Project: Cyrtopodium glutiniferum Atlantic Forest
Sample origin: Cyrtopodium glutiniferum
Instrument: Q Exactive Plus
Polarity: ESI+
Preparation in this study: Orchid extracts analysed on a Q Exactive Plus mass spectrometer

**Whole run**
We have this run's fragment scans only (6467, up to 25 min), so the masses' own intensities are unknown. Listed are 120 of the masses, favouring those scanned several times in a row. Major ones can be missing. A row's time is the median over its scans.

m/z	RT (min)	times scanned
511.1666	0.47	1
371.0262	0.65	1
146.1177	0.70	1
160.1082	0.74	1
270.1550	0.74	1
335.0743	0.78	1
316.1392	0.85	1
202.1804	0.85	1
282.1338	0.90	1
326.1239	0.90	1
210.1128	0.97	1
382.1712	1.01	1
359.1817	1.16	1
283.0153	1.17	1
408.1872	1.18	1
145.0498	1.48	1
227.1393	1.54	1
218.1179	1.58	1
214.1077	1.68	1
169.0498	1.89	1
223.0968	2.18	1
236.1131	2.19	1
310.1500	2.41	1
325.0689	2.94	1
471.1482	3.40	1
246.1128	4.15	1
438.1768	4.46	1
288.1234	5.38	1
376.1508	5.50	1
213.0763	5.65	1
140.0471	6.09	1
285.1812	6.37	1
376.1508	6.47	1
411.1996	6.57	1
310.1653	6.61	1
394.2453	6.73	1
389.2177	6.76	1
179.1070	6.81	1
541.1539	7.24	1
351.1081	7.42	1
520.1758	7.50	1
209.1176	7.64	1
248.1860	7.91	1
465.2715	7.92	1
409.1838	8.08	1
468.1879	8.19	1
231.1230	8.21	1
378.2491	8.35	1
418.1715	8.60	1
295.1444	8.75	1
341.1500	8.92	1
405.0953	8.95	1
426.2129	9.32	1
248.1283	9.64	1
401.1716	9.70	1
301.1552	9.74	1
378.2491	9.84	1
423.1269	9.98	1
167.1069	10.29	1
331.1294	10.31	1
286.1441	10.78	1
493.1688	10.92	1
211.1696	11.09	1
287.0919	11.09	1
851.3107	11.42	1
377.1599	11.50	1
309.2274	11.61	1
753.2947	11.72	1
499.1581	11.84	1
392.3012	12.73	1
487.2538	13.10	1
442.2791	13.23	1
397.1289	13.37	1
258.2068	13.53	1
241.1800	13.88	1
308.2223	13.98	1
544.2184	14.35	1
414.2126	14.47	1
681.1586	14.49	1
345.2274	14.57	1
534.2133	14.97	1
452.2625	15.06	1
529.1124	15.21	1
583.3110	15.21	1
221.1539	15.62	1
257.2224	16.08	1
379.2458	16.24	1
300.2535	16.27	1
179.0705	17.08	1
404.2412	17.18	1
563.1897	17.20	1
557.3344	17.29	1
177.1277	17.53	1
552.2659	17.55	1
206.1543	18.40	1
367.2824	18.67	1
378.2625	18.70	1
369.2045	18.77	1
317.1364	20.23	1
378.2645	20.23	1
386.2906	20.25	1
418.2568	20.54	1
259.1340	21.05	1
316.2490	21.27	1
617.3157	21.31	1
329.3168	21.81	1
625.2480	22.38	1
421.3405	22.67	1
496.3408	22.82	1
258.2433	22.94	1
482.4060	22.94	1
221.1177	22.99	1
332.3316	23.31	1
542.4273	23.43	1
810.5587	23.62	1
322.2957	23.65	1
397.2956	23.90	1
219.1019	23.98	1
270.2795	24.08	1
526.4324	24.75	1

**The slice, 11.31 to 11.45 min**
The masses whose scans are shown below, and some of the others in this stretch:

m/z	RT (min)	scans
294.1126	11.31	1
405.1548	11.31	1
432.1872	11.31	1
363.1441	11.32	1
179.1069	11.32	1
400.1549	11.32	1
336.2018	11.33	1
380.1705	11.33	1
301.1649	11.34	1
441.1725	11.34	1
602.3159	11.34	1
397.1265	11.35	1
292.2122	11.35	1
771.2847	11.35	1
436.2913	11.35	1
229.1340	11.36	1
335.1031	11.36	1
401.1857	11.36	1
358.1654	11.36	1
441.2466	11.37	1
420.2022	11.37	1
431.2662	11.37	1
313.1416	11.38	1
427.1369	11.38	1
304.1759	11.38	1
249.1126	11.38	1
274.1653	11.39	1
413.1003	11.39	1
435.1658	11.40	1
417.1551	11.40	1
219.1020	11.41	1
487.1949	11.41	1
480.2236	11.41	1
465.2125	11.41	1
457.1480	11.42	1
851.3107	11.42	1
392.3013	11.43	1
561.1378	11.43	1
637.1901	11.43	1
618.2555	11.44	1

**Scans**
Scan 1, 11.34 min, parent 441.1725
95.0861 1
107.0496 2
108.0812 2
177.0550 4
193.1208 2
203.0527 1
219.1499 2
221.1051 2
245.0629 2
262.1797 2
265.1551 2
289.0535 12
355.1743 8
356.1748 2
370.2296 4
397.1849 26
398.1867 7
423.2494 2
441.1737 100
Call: Likely formula C19H30O10 ([M+Na]+, ion C19H30NaO10+).
Peaks: m/z 441.1737 precursor | m/z 397.1849 C18H30NaO8+ loss of CO2 | m/z 355.1743 C16H28NaO7+ loss of C3H2O3 | m/z 289.0535 C9H14NaO9+ | m/z 203.0527 C6H12NaO6+ | m/z 193.1208 C10H18NaO2+ | m/z 177.0550 C10H9O3+ | m/z 107.0496 C7H7O+ | m/z 95.0861 C7H11+

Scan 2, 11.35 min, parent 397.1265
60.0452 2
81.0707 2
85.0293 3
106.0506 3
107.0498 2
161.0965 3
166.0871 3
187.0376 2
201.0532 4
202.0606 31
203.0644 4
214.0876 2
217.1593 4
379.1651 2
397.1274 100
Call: Likely formula C20H22O7 ([M+Na]+, ion C20H22NaO7+).
Possible structures for C20H22O7 [M+Na]+ (probability): 0.18 COc1cc(C(=O)C(CO)Oc2ccc(C=CCO)cc2OC)ccc1O (in silico) | 0.04 COc1cc(C2Oc3cc(C=CCO)cc(OC)c3OC2CO)ccc1O | 0.78 not listed
Peaks: m/z 397.1274 precursor | m/z 202.0606 C10H11NaO3+• | m/z 201.0532 C10H10NaO3+ | m/z 187.0376 C9H8NaO3+ | m/z 161.0965 C11H13O+ | m/z 107.0498 C7H7O+ | m/z 85.0293 C4H5O2+ | m/z 81.0707 C6H9+

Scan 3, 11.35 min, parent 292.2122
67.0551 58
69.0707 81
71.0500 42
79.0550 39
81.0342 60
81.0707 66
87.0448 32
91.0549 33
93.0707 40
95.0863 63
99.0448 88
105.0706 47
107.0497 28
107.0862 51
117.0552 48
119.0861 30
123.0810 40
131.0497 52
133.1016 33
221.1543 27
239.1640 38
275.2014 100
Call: Ion formula C14H30NO5+; adduct and structure open. This scan alone may not settle the call.
Peaks: m/z 221.1543 C14H21O2+ | m/z 133.1016 C10H13+ | m/z 131.0497 C9H7O+ | m/z 123.0810 C8H11O+ | m/z 119.0861 C9H11+ | m/z 117.0552 C5H9O3+ | m/z 107.0862 C8H11+ | m/z 107.0497 C7H7O+ | m/z 105.0706 C8H9+ | m/z 99.0448 C5H7O2+ | m/z 95.0863 C7H11+ | m/z 93.0707 C7H9+ | m/z 91.0549 C7H7+ | m/z 87.0448 C4H7O2+ | m/z 81.0707 C6H9+ | m/z 81.0342 C5H5O+ | m/z 79.0550 C6H7+ | m/z 71.0500 C4H7O+ | m/z 69.0707 C5H9+ | m/z 67.0551 C5H7+

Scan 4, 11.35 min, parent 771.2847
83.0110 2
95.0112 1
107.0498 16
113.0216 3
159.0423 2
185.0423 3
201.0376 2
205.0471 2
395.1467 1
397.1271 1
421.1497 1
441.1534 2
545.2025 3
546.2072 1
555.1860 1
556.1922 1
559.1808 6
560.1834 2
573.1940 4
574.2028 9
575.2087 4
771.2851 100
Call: Tentative composition C37H48NaO16+.
Peaks: m/z 771.2851 precursor | m/z 559.1808 C26H32NaO12+ | m/z 555.1860 C27H32NaO11+ | m/z 545.2025 C26H34NaO11+ | m/z 441.1534 C22H26NaO8+ | m/z 421.1497 C19H26NaO9+ | m/z 397.1271 C20H22NaO7+ | m/z 205.0471 C9H10NaO4+ | m/z 201.0376 C6H10NaO6+ | m/z 185.0423 C6H10NaO5+ | m/z 159.0423 C8H8NaO2+ | m/z 113.0216 C3H6NaO3+ | m/z 107.0498 C7H7O+ | m/z 95.0112 C3H4NaO2+ | m/z 83.0110 C2H4NaO2+

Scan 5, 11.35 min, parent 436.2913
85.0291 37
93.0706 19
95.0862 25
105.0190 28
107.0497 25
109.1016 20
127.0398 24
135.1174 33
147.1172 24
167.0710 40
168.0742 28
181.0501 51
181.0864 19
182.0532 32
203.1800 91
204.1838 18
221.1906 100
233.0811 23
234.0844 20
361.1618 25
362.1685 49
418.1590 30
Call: Likely formula C21H38O8 ([M+NH4]+, ion C21H42NO8+). This scan alone may not settle the call.
Peaks: m/z 233.0811 C13H13O4+ | m/z 221.1906 C15H25O+ | m/z 203.1800 C15H23+ | m/z 181.0864 C10H13O3+ | m/z 181.0501 C9H9O4+ | m/z 167.0710 C9H11O3+ | m/z 147.1172 C11H15+ | m/z 135.1174 C10H15+ | m/z 127.0398 C6H7O3+ | m/z 109.1016 C8H13+ | m/z 107.0497 C7H7O+ | m/z 105.0190 C3H5O4+ | m/z 95.0862 C7H11+ | m/z 93.0706 C7H9+ | m/z 85.0291 C4H5O2+

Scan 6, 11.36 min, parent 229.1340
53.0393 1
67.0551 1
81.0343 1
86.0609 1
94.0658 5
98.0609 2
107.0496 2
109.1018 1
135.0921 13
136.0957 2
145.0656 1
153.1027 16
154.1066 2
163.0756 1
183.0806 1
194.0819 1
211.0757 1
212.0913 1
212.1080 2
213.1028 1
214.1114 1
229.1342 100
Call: [M+H]+ of C14H16N2O; best candidate, uncertain: Bacillipyrazine A, Cc1nc(C)c(Cc2ccc(O)cc2)nc1C.
Possible structures for C14H16N2O [M+H]+ (probability): 0.67 Bacillipyrazine A, Cc1nc(C)c(Cc2ccc(O)cc2)nc1C | 0.33 not listed
Peaks: m/z 229.1342 precursor | m/z 213.1028 C13H13N2O+ loss of CH4 | m/z 212.1080 C14H14NO+ loss of NH3 | m/z 183.0806 C13H11O+ loss of CH6N2 | m/z 153.1027 C8H13N2O+ loss of C6H4 | m/z 145.0656 C10H9O+ loss of C4H8N2 | m/z 135.0921 C8H11N2+ loss of C6H6O | m/z 109.1018 C8H13+ | m/z 107.0496 C7H7O+ | m/z 98.0609 C5H8NO+ | m/z 94.0658 C6H8N+ | m/z 86.0609 C4H8NO+ | m/z 81.0343 C5H5O+ | m/z 67.0551 C5H7+ | m/z 53.0393 C4H5+

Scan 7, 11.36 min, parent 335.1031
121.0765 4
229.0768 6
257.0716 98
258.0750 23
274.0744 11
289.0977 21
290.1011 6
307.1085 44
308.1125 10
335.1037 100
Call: [M+H]+ of C19H14N2O4; best candidate, uncertain: COc1cc(-c2nc(C(=O)O)cc3c2[nH]c2ccccc23)ccc1O.
Possible structures for C19H14N2O4 [M+H]+ (probability): 0.60 COc1cc(-c2nc(C(=O)O)cc3c2[nH]c2ccccc23)ccc1O | 0.40 not listed
Peaks: m/z 335.1037 precursor | m/z 307.1085 C18H15N2O3+ loss of CO | m/z 289.0977 C18H13N2O2+ loss of CH2O2 | m/z 274.0744 C17H10N2O2+• | m/z 257.0716 C17H9N2O+ loss of C2H6O3 | m/z 229.0768 C16H9N2+

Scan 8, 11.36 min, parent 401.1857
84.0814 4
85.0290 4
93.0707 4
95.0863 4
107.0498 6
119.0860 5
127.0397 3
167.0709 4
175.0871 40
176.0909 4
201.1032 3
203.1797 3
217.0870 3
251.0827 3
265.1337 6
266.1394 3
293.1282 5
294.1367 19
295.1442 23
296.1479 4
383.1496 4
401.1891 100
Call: Fragments with one fitting formula: 127.0397 C6H7O3+, 119.0860 C9H11+, 107.0498 C7H7O+, 95.0863 C7H11+, 93.0707 C7H9+, 85.0290 C4H5O2+, 84.0814 C5H10N+. Formula candidates: C17H29N4O5S+ 0.16. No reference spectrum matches.

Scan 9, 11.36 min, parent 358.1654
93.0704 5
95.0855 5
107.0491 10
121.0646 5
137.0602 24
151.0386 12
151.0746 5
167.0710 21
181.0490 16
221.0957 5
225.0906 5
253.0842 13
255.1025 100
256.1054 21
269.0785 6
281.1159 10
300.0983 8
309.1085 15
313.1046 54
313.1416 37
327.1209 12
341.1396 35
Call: Tentative composition C20H24NO5+.
Peaks: m/z 341.1396 C20H21O5+ loss of NH3 | m/z 255.1025 C16H15O3+ | m/z 167.0710 C9H11O3+ | m/z 137.0602 C8H9O2+ | m/z 121.0646 C8H9O+ | m/z 107.0491 C7H7O+ | m/z 95.0855 C7H11+ | m/z 93.0704 C7H9+

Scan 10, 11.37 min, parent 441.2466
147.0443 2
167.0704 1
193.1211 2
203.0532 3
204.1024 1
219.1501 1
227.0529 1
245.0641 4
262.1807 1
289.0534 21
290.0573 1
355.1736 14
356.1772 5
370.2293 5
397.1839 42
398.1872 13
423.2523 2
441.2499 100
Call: Ion formula C21H38NaO8+; adduct and structure open. This scan alone may not settle the call.

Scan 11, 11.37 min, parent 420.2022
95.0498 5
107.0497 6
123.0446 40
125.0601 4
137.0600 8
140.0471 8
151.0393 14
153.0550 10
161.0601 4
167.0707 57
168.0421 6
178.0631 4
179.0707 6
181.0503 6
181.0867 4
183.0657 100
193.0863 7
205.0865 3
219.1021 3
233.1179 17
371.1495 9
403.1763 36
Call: Likely formula C22H26O7 ([M+NH4]+, ion C22H30NO7+).
Peaks: m/z 403.1763 C22H27O7+ loss of NH3 | m/z 233.1179 C14H17O3+ | m/z 193.0863 C11H13O3+ | m/z 183.0657 C9H11O4+ | m/z 181.0867 C10H13O3+ | m/z 181.0503 C9H9O4+ | m/z 179.0707 C10H11O3+ | m/z 167.0707 C9H11O3+ | m/z 153.0550 C8H9O3+ | m/z 151.0393 C8H7O3+ | m/z 137.0600 C8H9O2+ | m/z 123.0446 C7H7O2+ | m/z 107.0497 C7H7O+ | m/z 95.0498 C6H7O+

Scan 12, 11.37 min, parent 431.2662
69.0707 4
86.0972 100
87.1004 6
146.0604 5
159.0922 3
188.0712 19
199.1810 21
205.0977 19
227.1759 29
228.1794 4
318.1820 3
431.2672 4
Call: Likely formula C23H34N4O4 ([M+H]+, ion C23H35N4O4+).
Possible structures for C23H34N4O4 [M+H]+ (probability): 0.17 CC(C)CC(N)C(=O)NC(CC(C)C)C(=O)NC(Cc1c[nH]c2ccccc12)C(=O)O | 0.12 CCC(C)C(N)C(=O)NC(CC(C)C)C(=O)NC(Cc1c[nH]c2ccccc12)C(=O)O | 0.10 CCC(C)C(NC(=O)C(N)CC(C)C)C(=O)NC(Cc1c[nH]c2ccccc12)C(=O)O | 0.08 CCC(C)C(N)C(=O)NC(C(=O)NC(Cc1c[nH]c2ccccc12)C(=O)O)C(C)CC | 0.53 not listed
Peaks: m/z 431.2672 precursor | m/z 227.1759 C12H23N2O2+ | m/z 205.0977 C11H13N2O2+ | m/z 199.1810 C11H23N2O+ | m/z 188.0712 C11H10NO2+ | m/z 146.0604 C9H8NO+ | m/z 86.0972 C5H12N+

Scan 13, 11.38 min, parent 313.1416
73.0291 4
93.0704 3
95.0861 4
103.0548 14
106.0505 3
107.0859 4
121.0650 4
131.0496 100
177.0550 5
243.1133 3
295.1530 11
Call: Likely formula C17H22O4 ([M+Na]+, ion C17H22NaO4+).
Peaks: m/z 177.0550 C10H9O3+ | m/z 131.0496 C9H7O+ | m/z 121.0650 C8H9O+ | m/z 107.0859 C8H11+ | m/z 103.0548 C8H7+

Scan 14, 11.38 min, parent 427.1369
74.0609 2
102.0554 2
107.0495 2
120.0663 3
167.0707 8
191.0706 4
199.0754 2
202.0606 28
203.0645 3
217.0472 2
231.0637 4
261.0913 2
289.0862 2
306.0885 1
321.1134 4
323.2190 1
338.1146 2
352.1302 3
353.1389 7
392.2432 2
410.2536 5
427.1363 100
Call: Likely formula C21H24O8 ([M+Na]+, ion C21H24NaO8+).
Possible structures for C21H24O8 [M+Na]+ (probability): 0.16 COc1cc(C=CCO)ccc1OC(CO)C(=O)c1cc(OC)c(O)c(OC)c1 (in silico) | 0.03 Nitidanin, COc1cc(C2Oc3cc(C=CCO)cc(OC)c3OC2CO)cc(OC)c1O | 0.81 not listed
Peaks: m/z 427.1363 precursor | m/z 321.1134 C20H17O4+ | m/z 231.0637 C11H12NaO4+ | m/z 217.0472 C10H10NaO4+ | m/z 202.0606 C10H11NaO3+• | m/z 199.0754 C13H11O2+ | m/z 191.0706 C11H11O3+ | m/z 167.0707 C9H11O3+ | m/z 107.0495 C7H7O+

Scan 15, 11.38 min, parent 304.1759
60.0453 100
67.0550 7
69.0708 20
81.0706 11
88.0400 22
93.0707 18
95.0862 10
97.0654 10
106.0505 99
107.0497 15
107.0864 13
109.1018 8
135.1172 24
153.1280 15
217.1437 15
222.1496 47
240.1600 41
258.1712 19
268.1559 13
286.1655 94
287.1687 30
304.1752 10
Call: Likely formula C14H25NO6 ([M+H]+, ion C14H26NO6+).
Possible structures for C14H25NO6 [M+H]+ (probability): 0.21 O=C(O)CCCCCCCCCC(=O)NC(CO)C(=O)O (in silico) | 0.79 not listed
Peaks: m/z 304.1752 precursor | m/z 286.1655 C14H24NO5+ loss of H2O | m/z 268.1559 C14H22NO4+ loss of 2 H2O | m/z 258.1712 C13H24NO4+ loss of CH2O2 | m/z 240.1600 C13H22NO3+ loss of CH2O2 + H2O | m/z 222.1496 C13H20NO2+ | m/z 217.1437 C11H21O4+ loss of C3H5NO2 | m/z 153.1280 C10H17O+ | m/z 135.1172 C10H15+ | m/z 109.1018 C8H13+ | m/z 107.0864 C8H11+ | m/z 107.0497 C7H7O+ | m/z 106.0505 C3H8NO3+ | m/z 97.0654 C6H9O+ | m/z 95.0862 C7H11+ | m/z 93.0707 C7H9+ | m/z 88.0400 C3H6NO2+ | m/z 81.0706 C6H9+ | m/z 69.0708 C5H9+ | m/z 67.0550 C5H7+ | m/z 60.0453 C2H6NO+

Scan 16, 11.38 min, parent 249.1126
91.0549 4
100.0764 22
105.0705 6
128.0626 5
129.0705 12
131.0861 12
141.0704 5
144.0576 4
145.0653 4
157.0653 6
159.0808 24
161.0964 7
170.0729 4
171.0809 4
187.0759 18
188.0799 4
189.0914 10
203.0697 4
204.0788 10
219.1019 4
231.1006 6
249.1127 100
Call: Ion formula C14H17O4+; adduct and structure open.
Peaks: m/z 249.1127 precursor | m/z 219.1019 C13H15O3+ loss of CH2O | m/z 204.0788 C12H12O3+• | m/z 189.0914 C12H13O2+ loss of C2H4O2 | m/z 187.0759 C12H11O2+ loss of C2H6O2 | m/z 171.0809 C12H11O+ loss of C2H6O3 | m/z 170.0729 C12H10O+• | m/z 161.0964 C11H13O+ loss of C3H4O3 | m/z 159.0808 C11H11O+ loss of C3H6O3 | m/z 157.0653 C11H9O+ loss of C3H8O3 | m/z 145.0653 C10H9O+ | m/z 144.0576 C10H8O+• | m/z 141.0704 C11H9+ | m/z 131.0861 C10H11+ | m/z 129.0705 C10H9+ | m/z 128.0626 C10H8+• | m/z 105.0705 C8H9+ | m/z 91.0549 C7H7+

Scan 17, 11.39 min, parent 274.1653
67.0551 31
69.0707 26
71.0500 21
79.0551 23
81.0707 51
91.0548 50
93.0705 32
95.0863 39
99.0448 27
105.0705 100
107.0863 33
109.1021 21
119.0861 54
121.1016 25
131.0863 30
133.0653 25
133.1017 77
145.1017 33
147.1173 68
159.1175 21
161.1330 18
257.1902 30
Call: Tentative composition C13H24NO5+.
Peaks: m/z 161.1330 C12H17+ | m/z 159.1175 C12H15+ | m/z 147.1173 C11H15+ | m/z 145.1017 C11H13+ | m/z 133.1017 C10H13+ | m/z 133.0653 C9H9O+ | m/z 131.0863 C10H11+ | m/z 121.1016 C9H13+ | m/z 119.0861 C9H11+ | m/z 109.1021 C8H13+ | m/z 107.0863 C8H11+ | m/z 105.0705 C8H9+ | m/z 99.0448 C5H7O2+ | m/z 95.0863 C7H11+ | m/z 93.0705 C7H9+ | m/z 91.0548 C7H7+ | m/z 81.0707 C6H9+ | m/z 79.0551 C6H7+ | m/z 71.0500 C4H7O+ | m/z 69.0707 C5H9+ | m/z 67.0551 C5H7+

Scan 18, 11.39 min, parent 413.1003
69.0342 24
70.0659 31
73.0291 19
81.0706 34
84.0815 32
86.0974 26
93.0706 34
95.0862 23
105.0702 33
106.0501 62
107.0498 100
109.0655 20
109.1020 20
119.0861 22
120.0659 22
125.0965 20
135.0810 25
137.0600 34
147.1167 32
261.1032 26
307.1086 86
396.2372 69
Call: Appears at about the same time as scan 2, and the two masses fit one molecule, C20H22O7, as [M+Na]+ there and [M+K]+ here. Going by this scan only: Fragments with one fitting formula: 135.0810 C9H11O+, 125.0965 C8H13O+, 120.0659 C4H10NO3+, 119.0861 C9H11+, 109.1020 C8H13+, 109.0655 C7H9O+, 107.0498 C7H7O+, 106.0501 C3H8NO3+, 105.0702 C8H9+, 95.0862 C7H11+, 93.0706 C7H9+, 84.0815 C5H10N+, 81.0706 C6H9+, 73.0291 C3H5O2+, 69.0342 C4H5O+. No confident formula. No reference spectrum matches.

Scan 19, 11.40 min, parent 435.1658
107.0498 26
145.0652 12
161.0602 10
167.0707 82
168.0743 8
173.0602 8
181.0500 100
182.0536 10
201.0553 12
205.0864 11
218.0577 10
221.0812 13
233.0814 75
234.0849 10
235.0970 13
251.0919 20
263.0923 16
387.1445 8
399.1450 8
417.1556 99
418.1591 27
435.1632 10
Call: Tentatively Ciwujiatone, COc1cc(C(=O)C2COC(c3cc(OC)c(O)c(OC)c3)C2CO)cc(OC)c1O or a related isomer (C22H26O9, [M+H]+).
Possible structures for C22H26O9 [M+H]+ (probability): 0.44 Ciwujiatone, COc1cc(C(=O)C2COC(c3cc(OC)c(O)c(OC)c3)C2CO)cc(OC)c1O | 0.03 COc1cc(C2OCC3C2COC3(O)c2cc(OC)c(O)c(OC)c2)cc(OC)c1O (in silico) | 0.53 not listed
Peaks: m/z 435.1632 precursor | m/z 417.1556 C22H25O8+ loss of H2O | m/z 399.1450 C22H23O7+ loss of 2 H2O | m/z 263.0923 C14H15O5+ | m/z 251.0919 C13H15O5+ | m/z 235.0970 C13H15O4+ | m/z 233.0814 C13H13O4+ | m/z 221.0812 C12H13O4+ | m/z 218.0577 C12H10O4+• | m/z 205.0864 C12H13O3+ | m/z 201.0553 C12H9O3+ | m/z 181.0500 C9H9O4+ | m/z 173.0602 C11H9O2+ | m/z 167.0707 C9H11O3+ | m/z 161.0602 C10H9O2+ | m/z 145.0652 C10H9O+ | m/z 107.0498 C7H7O+

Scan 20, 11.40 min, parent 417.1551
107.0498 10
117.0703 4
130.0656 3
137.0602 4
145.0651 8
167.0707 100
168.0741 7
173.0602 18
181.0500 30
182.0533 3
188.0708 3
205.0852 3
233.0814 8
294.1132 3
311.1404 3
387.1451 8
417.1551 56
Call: Ion formula C22H25O8+; adduct and structure open.
Possible structures for C22H26O9 [M+H-H2O]+ (probability): 0.34 Ciwujiatone, COc1cc(C(=O)C2COC(c3cc(OC)c(O)c(OC)c3)C2CO)cc(OC)c1O | 0.66 not listed
Peaks: m/z 417.1551 precursor | m/z 387.1451 C21H23O7+ loss of CH2O | m/z 233.0814 C13H13O4+ | m/z 181.0500 C9H9O4+ | m/z 173.0602 C11H9O2+ | m/z 167.0707 C9H11O3+ | m/z 145.0651 C10H9O+ | m/z 137.0602 C8H9O2+ | m/z 107.0498 C7H7O+

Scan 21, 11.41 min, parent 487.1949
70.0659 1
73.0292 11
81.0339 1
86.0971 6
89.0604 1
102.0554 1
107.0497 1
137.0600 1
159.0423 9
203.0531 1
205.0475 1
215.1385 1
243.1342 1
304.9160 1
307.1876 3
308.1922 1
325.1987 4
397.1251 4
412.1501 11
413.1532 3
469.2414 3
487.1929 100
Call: Fragments with one fitting formula: 107.0497 C7H7O+, 102.0554 C4H8NO2+, 89.0604 C4H9O2+, 86.0971 C5H12N+, 81.0339 C5H5O+, 73.0292 C3H5O2+, 70.0659 C4H8N+. No confident formula. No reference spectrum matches.

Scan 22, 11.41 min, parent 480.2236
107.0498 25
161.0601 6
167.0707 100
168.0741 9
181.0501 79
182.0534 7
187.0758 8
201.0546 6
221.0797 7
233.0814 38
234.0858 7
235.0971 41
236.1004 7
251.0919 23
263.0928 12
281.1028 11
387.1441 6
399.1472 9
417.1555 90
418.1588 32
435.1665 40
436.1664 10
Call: Likely formula C24H30O9 ([M+NH4]+, ion C24H34NO9+).
Peaks: m/z 435.1665 C22H27O9+ loss of C2H7N | m/z 417.1555 C22H25O8+ | m/z 281.1028 C14H17O6+ | m/z 263.0928 C14H15O5+ | m/z 251.0919 C13H15O5+ | m/z 235.0971 C13H15O4+ | m/z 233.0814 C13H13O4+ | m/z 187.0758 C12H11O2+ | m/z 181.0501 C9H9O4+ | m/z 167.0707 C9H11O3+ | m/z 161.0601 C10H9O2+ | m/z 107.0498 C7H7O+

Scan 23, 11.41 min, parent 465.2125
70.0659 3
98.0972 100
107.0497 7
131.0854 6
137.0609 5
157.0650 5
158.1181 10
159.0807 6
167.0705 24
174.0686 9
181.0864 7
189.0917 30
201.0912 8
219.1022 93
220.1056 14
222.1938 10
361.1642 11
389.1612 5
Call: Likely formula C24H32O9 ([M+H]+, ion C24H33O9+).
Peaks: m/z 389.1612 C21H25O7+ loss of C3H8O2 | m/z 219.1022 C13H15O3+ | m/z 201.0912 C13H13O2+ | m/z 189.0917 C12H13O2+ | m/z 181.0864 C10H13O3+ | m/z 167.0705 C9H11O3+ | m/z 159.0807 C11H11O+ | m/z 157.0650 C11H9O+ | m/z 137.0609 C8H9O2+ | m/z 131.0854 C10H11+ | m/z 107.0497 C7H7O+

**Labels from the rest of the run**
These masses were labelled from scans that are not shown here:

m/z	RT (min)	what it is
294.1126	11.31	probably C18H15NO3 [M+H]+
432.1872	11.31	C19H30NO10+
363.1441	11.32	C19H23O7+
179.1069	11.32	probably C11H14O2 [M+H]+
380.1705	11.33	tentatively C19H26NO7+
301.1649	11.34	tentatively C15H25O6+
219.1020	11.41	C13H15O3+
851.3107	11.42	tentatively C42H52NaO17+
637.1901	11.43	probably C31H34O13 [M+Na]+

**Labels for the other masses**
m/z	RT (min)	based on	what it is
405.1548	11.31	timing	probably [M+H]+ of the molecule that gives 427.1369 (C21H24O8)
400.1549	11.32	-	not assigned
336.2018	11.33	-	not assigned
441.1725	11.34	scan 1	probably C19H30O10 [M+Na]+
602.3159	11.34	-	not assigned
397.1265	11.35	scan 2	probably C20H22O7 [M+Na]+
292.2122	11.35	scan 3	probably C14H30NO5+
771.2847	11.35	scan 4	tentatively C37H48NaO16+
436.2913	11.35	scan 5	probably C21H38O8 [M+NH4]+
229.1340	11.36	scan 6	tentatively Bacillipyrazine A, C14H16N2O [M+H]+
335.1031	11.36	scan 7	tentatively COc1cc(-c2nc(C(=O)O)cc3c2[nH]c2ccccc23)ccc1O, C19H14N2O4 [M+H]+
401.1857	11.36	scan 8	not assigned
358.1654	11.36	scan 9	tentatively C20H24NO5+
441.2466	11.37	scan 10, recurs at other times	probably C21H38NaO8+ (perhaps background, or a peak's tail)
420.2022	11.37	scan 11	probably C22H26O7 [M+NH4]+
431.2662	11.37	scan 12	probably C23H34N4O4 [M+H]+
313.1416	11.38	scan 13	probably C17H22O4 [M+Na]+
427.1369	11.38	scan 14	probably C21H24O8 [M+Na]+
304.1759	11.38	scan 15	probably C14H25NO6 [M+H]+
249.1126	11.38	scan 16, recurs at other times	C14H17O4+ (perhaps background, or a peak's tail)
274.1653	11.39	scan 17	tentatively C13H24NO5+
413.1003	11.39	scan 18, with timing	probably [M+K]+ of the molecule that gives 397.1265 (C20H22O7)
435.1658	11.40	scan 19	tentatively Ciwujiatone or an isomer, C22H26O9 [M+H]+
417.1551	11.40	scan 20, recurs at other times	C22H25O8+ (perhaps background, or a peak's tail)
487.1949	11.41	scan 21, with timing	probably [M+Na]+ of the molecule that gives 465.2125 (C24H32O9)
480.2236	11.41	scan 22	probably C24H30O9 [M+NH4]+
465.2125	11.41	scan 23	probably C24H32O9 [M+H]+
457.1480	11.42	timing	probably [M+Na]+ of the molecule that gives 435.1658 (tentatively Ciwujiatone or an isomer)
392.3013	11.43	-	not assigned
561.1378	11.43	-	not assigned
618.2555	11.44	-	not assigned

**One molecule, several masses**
- At 11.35 min, 2 masses probably come from one molecule, C20H22O7: 397.1265 [M+Na]+ and 413.1003 [M+K]+.
- At 11.38 min, 2 masses probably come from one molecule, C21H24O8: 427.1369 [M+Na]+ and 405.1548 [M+H]+.
- At 11.40 min, 2 masses probably come from one molecule, tentatively Ciwujiatone or an isomer (C22H26O9): 435.1658 [M+H]+ and 457.1480 [M+Na]+.
- At 11.41 min, 2 masses probably come from one molecule, C24H32O9: 465.2125 [M+H]+ and 487.1949 [M+Na]+.